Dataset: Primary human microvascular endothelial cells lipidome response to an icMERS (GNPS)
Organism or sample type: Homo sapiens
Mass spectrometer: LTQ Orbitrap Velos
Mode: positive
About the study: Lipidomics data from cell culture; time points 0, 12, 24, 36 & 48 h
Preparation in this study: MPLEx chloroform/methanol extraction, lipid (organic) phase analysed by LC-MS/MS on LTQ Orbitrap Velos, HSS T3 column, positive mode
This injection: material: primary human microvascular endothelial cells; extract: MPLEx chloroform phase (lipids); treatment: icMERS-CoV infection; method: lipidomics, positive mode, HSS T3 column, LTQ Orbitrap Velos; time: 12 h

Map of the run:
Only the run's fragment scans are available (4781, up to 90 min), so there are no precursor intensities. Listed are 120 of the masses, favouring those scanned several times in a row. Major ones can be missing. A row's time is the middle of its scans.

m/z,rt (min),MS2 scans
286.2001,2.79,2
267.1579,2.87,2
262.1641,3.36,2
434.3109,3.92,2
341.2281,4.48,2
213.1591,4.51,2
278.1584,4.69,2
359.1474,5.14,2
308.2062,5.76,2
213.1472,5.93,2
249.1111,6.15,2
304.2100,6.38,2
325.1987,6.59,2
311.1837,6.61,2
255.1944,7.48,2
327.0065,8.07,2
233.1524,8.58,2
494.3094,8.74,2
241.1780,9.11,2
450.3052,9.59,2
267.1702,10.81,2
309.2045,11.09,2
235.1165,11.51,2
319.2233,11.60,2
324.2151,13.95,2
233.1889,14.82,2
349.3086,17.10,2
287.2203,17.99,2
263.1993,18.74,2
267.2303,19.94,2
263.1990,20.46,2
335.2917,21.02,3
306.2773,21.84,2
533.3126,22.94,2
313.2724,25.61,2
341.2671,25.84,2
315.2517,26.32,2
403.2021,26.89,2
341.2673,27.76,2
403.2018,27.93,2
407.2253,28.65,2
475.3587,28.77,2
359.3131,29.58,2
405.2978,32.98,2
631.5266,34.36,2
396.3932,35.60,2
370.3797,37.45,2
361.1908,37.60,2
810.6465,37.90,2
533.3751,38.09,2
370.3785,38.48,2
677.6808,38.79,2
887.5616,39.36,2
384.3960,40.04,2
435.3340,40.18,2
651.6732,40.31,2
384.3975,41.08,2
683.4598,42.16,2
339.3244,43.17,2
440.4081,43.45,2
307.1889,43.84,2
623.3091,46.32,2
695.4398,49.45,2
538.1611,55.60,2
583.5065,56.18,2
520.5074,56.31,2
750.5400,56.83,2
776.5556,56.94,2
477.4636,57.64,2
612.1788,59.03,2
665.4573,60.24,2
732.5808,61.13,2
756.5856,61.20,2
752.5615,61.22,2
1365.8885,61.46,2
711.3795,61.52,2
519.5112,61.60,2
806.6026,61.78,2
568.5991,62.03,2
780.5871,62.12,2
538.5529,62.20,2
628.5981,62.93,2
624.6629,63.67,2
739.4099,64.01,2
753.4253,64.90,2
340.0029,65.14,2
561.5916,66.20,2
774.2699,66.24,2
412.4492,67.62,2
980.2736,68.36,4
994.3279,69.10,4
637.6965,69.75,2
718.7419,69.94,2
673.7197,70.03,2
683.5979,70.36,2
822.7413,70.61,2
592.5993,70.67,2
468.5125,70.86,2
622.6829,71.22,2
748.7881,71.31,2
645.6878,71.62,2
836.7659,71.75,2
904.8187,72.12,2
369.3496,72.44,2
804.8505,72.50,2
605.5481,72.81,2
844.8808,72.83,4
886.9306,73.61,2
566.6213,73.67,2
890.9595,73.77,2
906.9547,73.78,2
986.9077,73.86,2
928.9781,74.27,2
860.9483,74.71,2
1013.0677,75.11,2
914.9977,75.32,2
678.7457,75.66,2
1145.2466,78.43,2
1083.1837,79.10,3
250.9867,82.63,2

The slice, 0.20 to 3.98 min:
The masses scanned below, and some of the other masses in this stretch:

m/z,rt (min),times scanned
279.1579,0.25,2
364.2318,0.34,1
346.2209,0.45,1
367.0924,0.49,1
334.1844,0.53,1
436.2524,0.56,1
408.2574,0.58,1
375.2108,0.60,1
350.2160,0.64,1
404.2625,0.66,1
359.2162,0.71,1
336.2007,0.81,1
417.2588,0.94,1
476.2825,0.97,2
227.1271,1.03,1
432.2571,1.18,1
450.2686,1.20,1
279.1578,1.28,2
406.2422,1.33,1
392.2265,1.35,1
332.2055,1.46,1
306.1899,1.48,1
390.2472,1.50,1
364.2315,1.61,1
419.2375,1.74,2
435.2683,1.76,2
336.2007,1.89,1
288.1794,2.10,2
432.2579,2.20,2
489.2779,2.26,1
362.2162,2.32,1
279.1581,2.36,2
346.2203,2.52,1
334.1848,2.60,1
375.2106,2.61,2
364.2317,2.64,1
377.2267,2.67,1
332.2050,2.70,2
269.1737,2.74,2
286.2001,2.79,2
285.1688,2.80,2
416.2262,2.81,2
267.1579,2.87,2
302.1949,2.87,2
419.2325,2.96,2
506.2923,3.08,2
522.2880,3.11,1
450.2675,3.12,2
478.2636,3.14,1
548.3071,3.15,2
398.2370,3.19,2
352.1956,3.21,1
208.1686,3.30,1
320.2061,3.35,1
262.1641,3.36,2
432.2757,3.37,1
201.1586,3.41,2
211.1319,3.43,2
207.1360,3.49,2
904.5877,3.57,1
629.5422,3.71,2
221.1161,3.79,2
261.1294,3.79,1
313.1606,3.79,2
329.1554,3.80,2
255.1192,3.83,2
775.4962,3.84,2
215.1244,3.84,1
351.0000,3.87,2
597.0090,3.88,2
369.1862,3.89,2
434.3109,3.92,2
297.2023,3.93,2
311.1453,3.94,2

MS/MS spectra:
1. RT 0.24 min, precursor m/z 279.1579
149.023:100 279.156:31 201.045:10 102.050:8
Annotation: Likely formula C16H22O4 ([M+H]+, ion C16H23O4+). Class: Benzene and substituted derivatives.
Annotated peaks: 149.023 C8H5O3+ (loss of C8H18O) | 279.156 C16H23O4+ precursor

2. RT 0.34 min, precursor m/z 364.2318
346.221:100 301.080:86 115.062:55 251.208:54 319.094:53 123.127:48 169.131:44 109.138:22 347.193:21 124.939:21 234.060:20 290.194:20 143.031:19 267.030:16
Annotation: Neutral losses: H2O to 346.221. No confident formula. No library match.

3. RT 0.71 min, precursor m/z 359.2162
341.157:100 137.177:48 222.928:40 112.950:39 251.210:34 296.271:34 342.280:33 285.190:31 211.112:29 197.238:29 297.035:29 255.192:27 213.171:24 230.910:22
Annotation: Ion formula probably C20H32NaO4+. A better scan would help confirm this. Much of the strong signal is not assigned to this ion.

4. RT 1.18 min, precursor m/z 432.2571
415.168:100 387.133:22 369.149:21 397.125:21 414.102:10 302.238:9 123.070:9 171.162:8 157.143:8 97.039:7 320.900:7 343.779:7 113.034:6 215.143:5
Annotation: Fragments with one fitting formula: 157.143 C7H17N4+, 113.034 C4H5N2O2+, 97.039 C4H5N2O+. No confident formula. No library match.

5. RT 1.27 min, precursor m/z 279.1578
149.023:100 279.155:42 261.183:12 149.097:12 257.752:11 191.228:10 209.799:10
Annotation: Likely formula C16H22O4 ([M+H]+, ion C16H23O4+).
Annotated peaks: 149.023 C8H5O3+ (loss of C8H18O) | 279.155 C16H23O4+ precursor

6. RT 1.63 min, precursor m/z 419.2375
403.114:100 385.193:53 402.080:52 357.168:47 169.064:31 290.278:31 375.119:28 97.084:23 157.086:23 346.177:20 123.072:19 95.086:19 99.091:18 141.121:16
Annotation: Fragments with one fitting formula: 99.091 C5H11N2+. No confident formula. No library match.

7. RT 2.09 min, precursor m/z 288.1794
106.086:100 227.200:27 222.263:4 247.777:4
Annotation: Likely formula C14H25NO5 ([M+H]+, ion C14H26NO5+).
Annotated peaks: 106.086 C4H12NO2+ (loss of C10H14O3)

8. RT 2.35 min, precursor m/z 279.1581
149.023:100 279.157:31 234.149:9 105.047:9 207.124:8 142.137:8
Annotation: Likely formula C16H22O4 ([M+H]+, ion C16H23O4+).
Possible structures for C16H22O4 [M+H]+ (probability): Octyl hydrogen phthalate, CCCCCCCCOC(=O)c1ccccc1C(=O)O, p=0.28 | Diisobutyl phthalate, CC(C)COC(=O)c1ccccc1C(=O)OCC(C)C, p=0.07 | Dibutyl phthalate, CCCCOC(=O)c1ccccc1C(=O)OCCCC, p=0.06 | 2-Methyl butyl propyl phthalate, CCCOC(=O)c1ccccc1C(=O)OCC(C)CC, p=0.03 | none of these, p=0.56
Annotated peaks: 149.023 C8H5O3+ (loss of C8H18O) | 279.157 C16H23O4+ precursor

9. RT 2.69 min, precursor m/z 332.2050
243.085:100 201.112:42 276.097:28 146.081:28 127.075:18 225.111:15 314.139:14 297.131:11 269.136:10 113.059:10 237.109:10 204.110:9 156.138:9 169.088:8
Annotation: Ion formula probably C16H30NO6+. This spectrum alone may not be enough to confirm it.

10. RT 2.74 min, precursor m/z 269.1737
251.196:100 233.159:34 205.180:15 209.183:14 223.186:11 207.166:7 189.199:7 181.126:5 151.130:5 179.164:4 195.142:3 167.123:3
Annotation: The ion is C15H25O4+. A better scan would help confirm this. Much of the strong signal is not assigned to this ion.

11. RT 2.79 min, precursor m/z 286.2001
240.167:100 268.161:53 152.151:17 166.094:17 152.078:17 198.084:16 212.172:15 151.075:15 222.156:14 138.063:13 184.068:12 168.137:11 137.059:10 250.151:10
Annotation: Ion formula probably C15H28NO4+. A better scan would help confirm this. Much of the strong signal is not assigned to this ion.

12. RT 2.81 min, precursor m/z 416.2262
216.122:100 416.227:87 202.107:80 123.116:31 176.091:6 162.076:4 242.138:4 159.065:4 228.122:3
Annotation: Ion formula probably C20H34NO8+.
Annotated peaks: 123.116 C9H15+ | 162.076 C6H12NO4+ | 176.091 C7H14NO4+ | 202.107 C9H16NO4+ | 216.122 C10H18NO4+ | 242.138 C12H20NO4+ (loss of C8H14O4) | 416.227 C20H34NO8+ precursor

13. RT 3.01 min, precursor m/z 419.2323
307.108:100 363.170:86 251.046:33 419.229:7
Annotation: Tentatively CC(C)(C)c1ccc(OP(=O)(O)Oc2ccccc2C(C)(C)C)c(C(C)(C)C)c1 or a related isomer (C24H35O4P, [M+H]+).
Possible structures for C24H35O4P [M+H]+ (probability): CC(C)(C)c1ccc(OP(=O)(O)Oc2ccccc2C(C)(C)C)c(C(C)(C)C)c1, p=0.20 | CC(C)(C)c1ccc(OP(=O)(O)Oc2ccc(C(C)(C)C)cc2C(C)(C)C)cc1 (in silico), p=0.05 | none of these, p=0.75
Annotated peaks: 251.046 C12H12O4P+ (loss of C12H24) | 307.108 C16H20O4P+ (loss of C8H16) | 363.170 C20H28O4P+ (loss of C4H8) | 419.229 C24H36O4P+ precursor

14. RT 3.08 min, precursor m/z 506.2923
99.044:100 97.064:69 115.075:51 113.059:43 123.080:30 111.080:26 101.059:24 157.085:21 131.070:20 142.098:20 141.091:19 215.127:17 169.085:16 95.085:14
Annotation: Fragments with one fitting formula: 141.091 C8H13O2+, 131.070 C6H11O3+, 95.085 C7H11+. Tentative formulas, best first: C24H44NO10+ 0.43. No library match.

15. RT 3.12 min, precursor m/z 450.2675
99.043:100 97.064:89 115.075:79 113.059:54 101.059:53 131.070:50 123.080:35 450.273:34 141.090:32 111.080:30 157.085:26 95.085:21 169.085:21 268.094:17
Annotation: Ion formula probably C21H40NO9+.
Annotated peaks: 95.085 C7H11+ | 97.064 C6H9O+ | 99.043 C5H7O2+ | 101.059 C5H9O2+ | 111.080 C7H11O+ | 113.059 C6H9O2+ | 115.075 C6H11O2+ | 123.080 C8H11O+ | 131.070 C6H11O3+ | 141.090 C8H13O2+ | 157.085 C8H13O3+ | 169.085 C9H13O3+ | 450.273 C21H40NO9+ precursor

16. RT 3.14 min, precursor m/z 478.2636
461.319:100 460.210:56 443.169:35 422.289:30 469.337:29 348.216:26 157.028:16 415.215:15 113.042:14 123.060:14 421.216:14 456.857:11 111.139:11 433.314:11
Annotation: Ion formula probably C22H40NO10+. A better scan would help confirm this. Much of the strong signal is not assigned to this ion.

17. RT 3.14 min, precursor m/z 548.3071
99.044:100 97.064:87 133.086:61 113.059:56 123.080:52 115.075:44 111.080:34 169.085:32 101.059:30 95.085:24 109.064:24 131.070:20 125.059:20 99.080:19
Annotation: Fragments with one fitting formula: 133.086 C6H13O3+, 131.070 C6H11O3+, 125.059 C7H9O2+, 95.085 C7H11+. Tentative formulas, best first: C26H46NO11+ 0.20. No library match.

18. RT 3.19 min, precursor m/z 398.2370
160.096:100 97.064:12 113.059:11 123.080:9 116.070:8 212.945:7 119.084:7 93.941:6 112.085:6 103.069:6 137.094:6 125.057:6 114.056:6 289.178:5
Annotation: Fragments with one fitting formula: 160.096 C7H14NO3+, 123.080 C8H11O+, 116.070 C5H10NO2+. No confident formula. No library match.

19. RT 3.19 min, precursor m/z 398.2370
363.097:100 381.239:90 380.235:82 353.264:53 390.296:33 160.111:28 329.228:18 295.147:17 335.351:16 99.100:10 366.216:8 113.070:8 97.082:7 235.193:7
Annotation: Fragments with one fitting formula: 160.111 C11H14N+, 113.070 C5H9N2O+. No confident formula. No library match.

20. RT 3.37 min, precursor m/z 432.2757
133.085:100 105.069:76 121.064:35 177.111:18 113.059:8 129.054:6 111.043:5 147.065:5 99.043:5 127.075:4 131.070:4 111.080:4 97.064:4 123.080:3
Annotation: Tentative formulas, best first: C22H42NO5S+ 0.87. Top candidate: [M+H]+ of C22H41NO5S. Assuming C22H42NO5S+: peaks explained: 147.065 C6H11O4+, 129.054 C6H9O3+, 121.064 C8H9O+, 113.059 C6H9O2+, 111.043 C6H7O2+, 105.069 C8H9+, 99.043 C5H7O2+. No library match.

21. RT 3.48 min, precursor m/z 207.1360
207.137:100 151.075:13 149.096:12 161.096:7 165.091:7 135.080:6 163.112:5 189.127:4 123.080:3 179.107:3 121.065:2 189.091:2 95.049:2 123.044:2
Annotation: Likely formula C13H18O2 ([M+H]+, ion C13H19O2+).
Annotated peaks: 95.049 C6H7O+ (loss of C7H12O) | 121.065 C8H9O+ (loss of C5H10O) | 123.044 C7H7O2+ (loss of C6H12) | 123.080 C8H11O+ (loss of C5H8O) | 135.080 C9H11O+ (loss of C4H8O) | 149.096 C10H13O+ (loss of C3H6O) | 151.075 C9H11O2+ (loss of C4H8) | 161.096 C11H13O+ (loss of C2H6O) | 163.112 C11H15O+ (loss of C2H4O) | 165.091 C10H13O2+ (loss of C3H6) | 179.107 C11H15O2+ (loss of C2H4) | 189.127 C13H17O+ (loss of H2O) | 207.137 C13H19O2+ precursor

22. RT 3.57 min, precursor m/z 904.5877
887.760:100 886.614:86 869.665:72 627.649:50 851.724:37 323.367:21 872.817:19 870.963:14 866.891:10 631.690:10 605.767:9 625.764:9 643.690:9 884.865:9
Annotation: Ion formula probably C47H87NO13P+. Much of the strong signal is not assigned to this ion.

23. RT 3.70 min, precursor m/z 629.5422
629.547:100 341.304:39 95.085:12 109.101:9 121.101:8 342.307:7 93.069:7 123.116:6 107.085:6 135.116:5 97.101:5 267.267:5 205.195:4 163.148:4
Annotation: Fragments with one fitting formula: 163.148 C12H19+, 135.116 C10H15+, 123.116 C9H15+, 121.101 C9H13+, 109.101 C8H13+, 107.085 C8H11+, 97.101 C7H13+, 95.085 C7H11+, 93.069 C7H9+. Tentative formulas, best first: C36H73N2O6+ 0.32. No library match.

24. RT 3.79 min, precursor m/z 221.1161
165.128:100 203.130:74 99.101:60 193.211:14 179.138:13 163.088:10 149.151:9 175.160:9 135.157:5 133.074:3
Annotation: The ion is C13H17O3+. A better scan would help confirm this.

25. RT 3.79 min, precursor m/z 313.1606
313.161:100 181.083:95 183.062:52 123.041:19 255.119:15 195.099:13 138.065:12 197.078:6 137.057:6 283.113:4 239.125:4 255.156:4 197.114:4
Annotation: Likely formula C14H26O6 ([M+Na]+, ion C14H26NaO6+).
Annotated peaks: 123.041 C5H8NaO2+ (loss of C9H18O4) | 137.057 C6H10NaO2+ (loss of C8H16O4) | 181.083 C8H14NaO3+ (loss of C6H12O3) | 183.062 C7H12NaO4+ (loss of C7H14O2) | 195.099 C9H16NaO3+ (loss of C5H10O3) | 197.078 C8H14NaO4+ (loss of C6H12O2) | 255.119 C11H20NaO5+ (loss of C3H6O) | 283.113 C12H20NaO6+ (loss of C2H6) | 313.161 C14H26NaO6+ precursor

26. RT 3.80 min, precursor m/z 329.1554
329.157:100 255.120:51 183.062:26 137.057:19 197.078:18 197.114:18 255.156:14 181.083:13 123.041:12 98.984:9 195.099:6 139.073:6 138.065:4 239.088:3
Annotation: Ion formula probably C14H26NaO7+. Another ion of the same compound would help confirm this.
Annotated peaks: 123.041 C5H8NaO2+ | 137.057 C6H10NaO2+ (loss of C8H16O5) | 139.073 C6H12NaO2+ (loss of C8H14O5) | 181.083 C8H14NaO3+ (loss of C6H12O4) | 183.062 C7H12NaO4+ (loss of C7H14O3) | 195.099 C9H16NaO3+ (loss of C5H10O4) | 197.078 C8H14NaO4+ (loss of C6H12O3) | 197.114 C9H18NaO3+ (loss of C5H8O4) | 239.088 C10H16NaO5+ (loss of C4H10O2) | 255.120 C11H20NaO5+ (loss of C3H6O2) | 255.156 C12H24NaO4+ (loss of C2H2O3) | 329.157 C14H26NaO7+ precursor

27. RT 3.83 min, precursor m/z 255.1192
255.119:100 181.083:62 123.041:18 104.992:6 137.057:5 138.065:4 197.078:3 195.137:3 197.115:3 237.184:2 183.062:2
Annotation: Ion formula probably C11H20NaO5+.
Annotated peaks: 123.041 C5H8NaO2+ (loss of C6H12O3) | 137.057 C6H10NaO2+ (loss of C5H10O3) | 181.083 C8H14NaO3+ (loss of C3H6O2) | 197.078 C8H14NaO4+ (loss of C3H6O) | 197.115 C9H18NaO3+ (loss of C2H2O2) | 255.119 C11H20NaO5+ precursor

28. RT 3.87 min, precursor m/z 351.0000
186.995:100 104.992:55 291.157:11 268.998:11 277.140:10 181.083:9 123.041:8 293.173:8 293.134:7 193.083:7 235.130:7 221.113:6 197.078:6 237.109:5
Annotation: Probably not a sample metabolite as such: salt cluster ion, C8H12O8Na5+.

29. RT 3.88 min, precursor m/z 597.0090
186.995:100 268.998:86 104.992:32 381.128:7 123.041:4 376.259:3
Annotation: Probably not a sample metabolite as such: salt cluster ion, C14H21O14Na8+.

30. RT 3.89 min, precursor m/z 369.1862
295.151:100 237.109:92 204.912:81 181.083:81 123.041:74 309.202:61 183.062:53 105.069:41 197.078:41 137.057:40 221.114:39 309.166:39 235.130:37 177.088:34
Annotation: Neutral losses: C2H4O2 to 309.166. Fragments with one fitting formula: 105.069 C8H9+. No confident formula. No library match.

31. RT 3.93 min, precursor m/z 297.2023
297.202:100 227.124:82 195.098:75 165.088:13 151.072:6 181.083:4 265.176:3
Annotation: Tentative formulas, best first: C15H30NaO4+ 0.17. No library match.

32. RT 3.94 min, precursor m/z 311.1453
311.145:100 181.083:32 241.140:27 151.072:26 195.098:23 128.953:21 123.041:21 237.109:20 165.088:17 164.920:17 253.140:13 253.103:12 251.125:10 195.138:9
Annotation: Ion formula probably C14H24NaO6+.
Annotated peaks: 123.041 C5H8NaO2+ (loss of C9H16O4) | 151.072 C7H12NaO2+ (loss of C7H12O4) | 165.088 C8H14NaO2+ (loss of C6H10O4) | 181.083 C8H14NaO3+ (loss of C6H10O3) | 195.098 C9H16NaO3+ (loss of C5H8O3) | 195.138 C12H19O2+ (loss of C2H5NaO4) | 237.109 C11H18NaO4+ (loss of C3H6O2) | 241.140 C11H22NaO4+ (loss of C3H2O2) | 251.125 C12H20NaO4+ (loss of C2H4O2) | 253.103 C11H18NaO5+ (loss of C3H6O) | 253.140 C12H22NaO4+ (loss of C2H2O2) | 311.145 C14H24NaO6+ precursor

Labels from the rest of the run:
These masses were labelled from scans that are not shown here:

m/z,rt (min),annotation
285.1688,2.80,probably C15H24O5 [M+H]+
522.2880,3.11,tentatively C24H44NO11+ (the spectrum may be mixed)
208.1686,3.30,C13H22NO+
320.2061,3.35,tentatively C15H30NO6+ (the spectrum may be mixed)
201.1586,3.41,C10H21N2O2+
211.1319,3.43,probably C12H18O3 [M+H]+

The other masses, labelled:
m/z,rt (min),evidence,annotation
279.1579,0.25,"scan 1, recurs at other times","probably C16H22O4 [M+H]+ (perhaps background, or a peak's tail)"
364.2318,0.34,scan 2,unassigned
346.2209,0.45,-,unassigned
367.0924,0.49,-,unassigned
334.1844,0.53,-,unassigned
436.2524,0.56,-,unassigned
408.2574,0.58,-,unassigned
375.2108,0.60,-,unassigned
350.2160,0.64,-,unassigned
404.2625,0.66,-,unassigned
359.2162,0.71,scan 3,tentatively C20H32NaO4+ (the spectrum may be mixed)
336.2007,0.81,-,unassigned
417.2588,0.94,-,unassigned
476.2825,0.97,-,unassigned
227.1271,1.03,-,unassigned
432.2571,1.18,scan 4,unassigned
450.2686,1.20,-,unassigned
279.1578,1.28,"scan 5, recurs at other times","probably C16H22O4 [M+H]+ (perhaps background, or a peak's tail)"
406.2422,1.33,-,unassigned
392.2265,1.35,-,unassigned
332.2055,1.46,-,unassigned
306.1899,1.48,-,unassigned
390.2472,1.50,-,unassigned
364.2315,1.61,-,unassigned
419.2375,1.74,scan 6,unassigned
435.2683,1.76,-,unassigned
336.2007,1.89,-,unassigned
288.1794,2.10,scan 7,probably C14H25NO5 [M+H]+
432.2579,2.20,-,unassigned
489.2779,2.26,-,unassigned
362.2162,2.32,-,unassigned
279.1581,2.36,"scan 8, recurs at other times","probably C16H22O4 [M+H]+ (perhaps background, or a peak's tail)"
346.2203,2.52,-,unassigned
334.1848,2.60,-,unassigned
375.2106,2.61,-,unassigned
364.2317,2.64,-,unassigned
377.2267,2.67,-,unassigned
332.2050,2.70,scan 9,tentatively C16H30NO6+
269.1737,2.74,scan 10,probably C15H25O4+ (the spectrum may be mixed)
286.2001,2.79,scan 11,tentatively C15H28NO4+ (the spectrum may be mixed)
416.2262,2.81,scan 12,tentatively C20H34NO8+
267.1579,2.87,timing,probably [M+H-H2O]+ of the molecule that gives 285.1688 (C15H24O5)
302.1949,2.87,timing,probably [M+NH4]+ of the molecule that gives 285.1688 (C15H24O5)
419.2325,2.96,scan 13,"tentatively CC(C)(C)c1ccc(OP(=O)(O)Oc2ccccc2C(C)(C)C)c(C(C)(C)C)c1 or an isomer, C24H35O4P [M+H]+, usually a lab contaminant"
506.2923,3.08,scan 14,unassigned
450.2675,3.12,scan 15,tentatively C21H40NO9+
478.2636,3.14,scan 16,tentatively C22H40NO10+ (the spectrum may be mixed)
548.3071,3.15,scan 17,unassigned
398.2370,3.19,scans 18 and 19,unassigned
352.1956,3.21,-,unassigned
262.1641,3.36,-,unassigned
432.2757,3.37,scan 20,unassigned
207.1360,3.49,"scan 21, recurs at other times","probably C13H18O2 [M+H]+ (perhaps background, or a peak's tail)"
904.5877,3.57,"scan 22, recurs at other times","tentatively C47H87NO13P+ (the spectrum may be mixed) (perhaps background, or a peak's tail)"
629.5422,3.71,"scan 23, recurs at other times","unassigned (perhaps background, or a peak's tail)"
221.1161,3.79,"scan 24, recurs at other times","probably C13H17O3+ (perhaps background, or a peak's tail)"
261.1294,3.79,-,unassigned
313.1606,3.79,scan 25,probably C14H26O6 [M+Na]+
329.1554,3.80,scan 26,tentatively C14H26NaO7+
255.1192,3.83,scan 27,tentatively C11H20NaO5+
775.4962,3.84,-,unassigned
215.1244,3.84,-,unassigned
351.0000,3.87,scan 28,probably a salt cluster ion
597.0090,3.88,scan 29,probably a salt cluster ion
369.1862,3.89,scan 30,unassigned
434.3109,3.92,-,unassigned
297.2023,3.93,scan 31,unassigned
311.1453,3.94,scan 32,tentatively C14H24NaO6+

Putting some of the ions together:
- At 2.80 min, 3 masses probably come from one molecule, C15H24O5: 285.1688 [M+H]+, 302.1949 [M+NH4]+ and 267.1579 [M+H-H2O]+.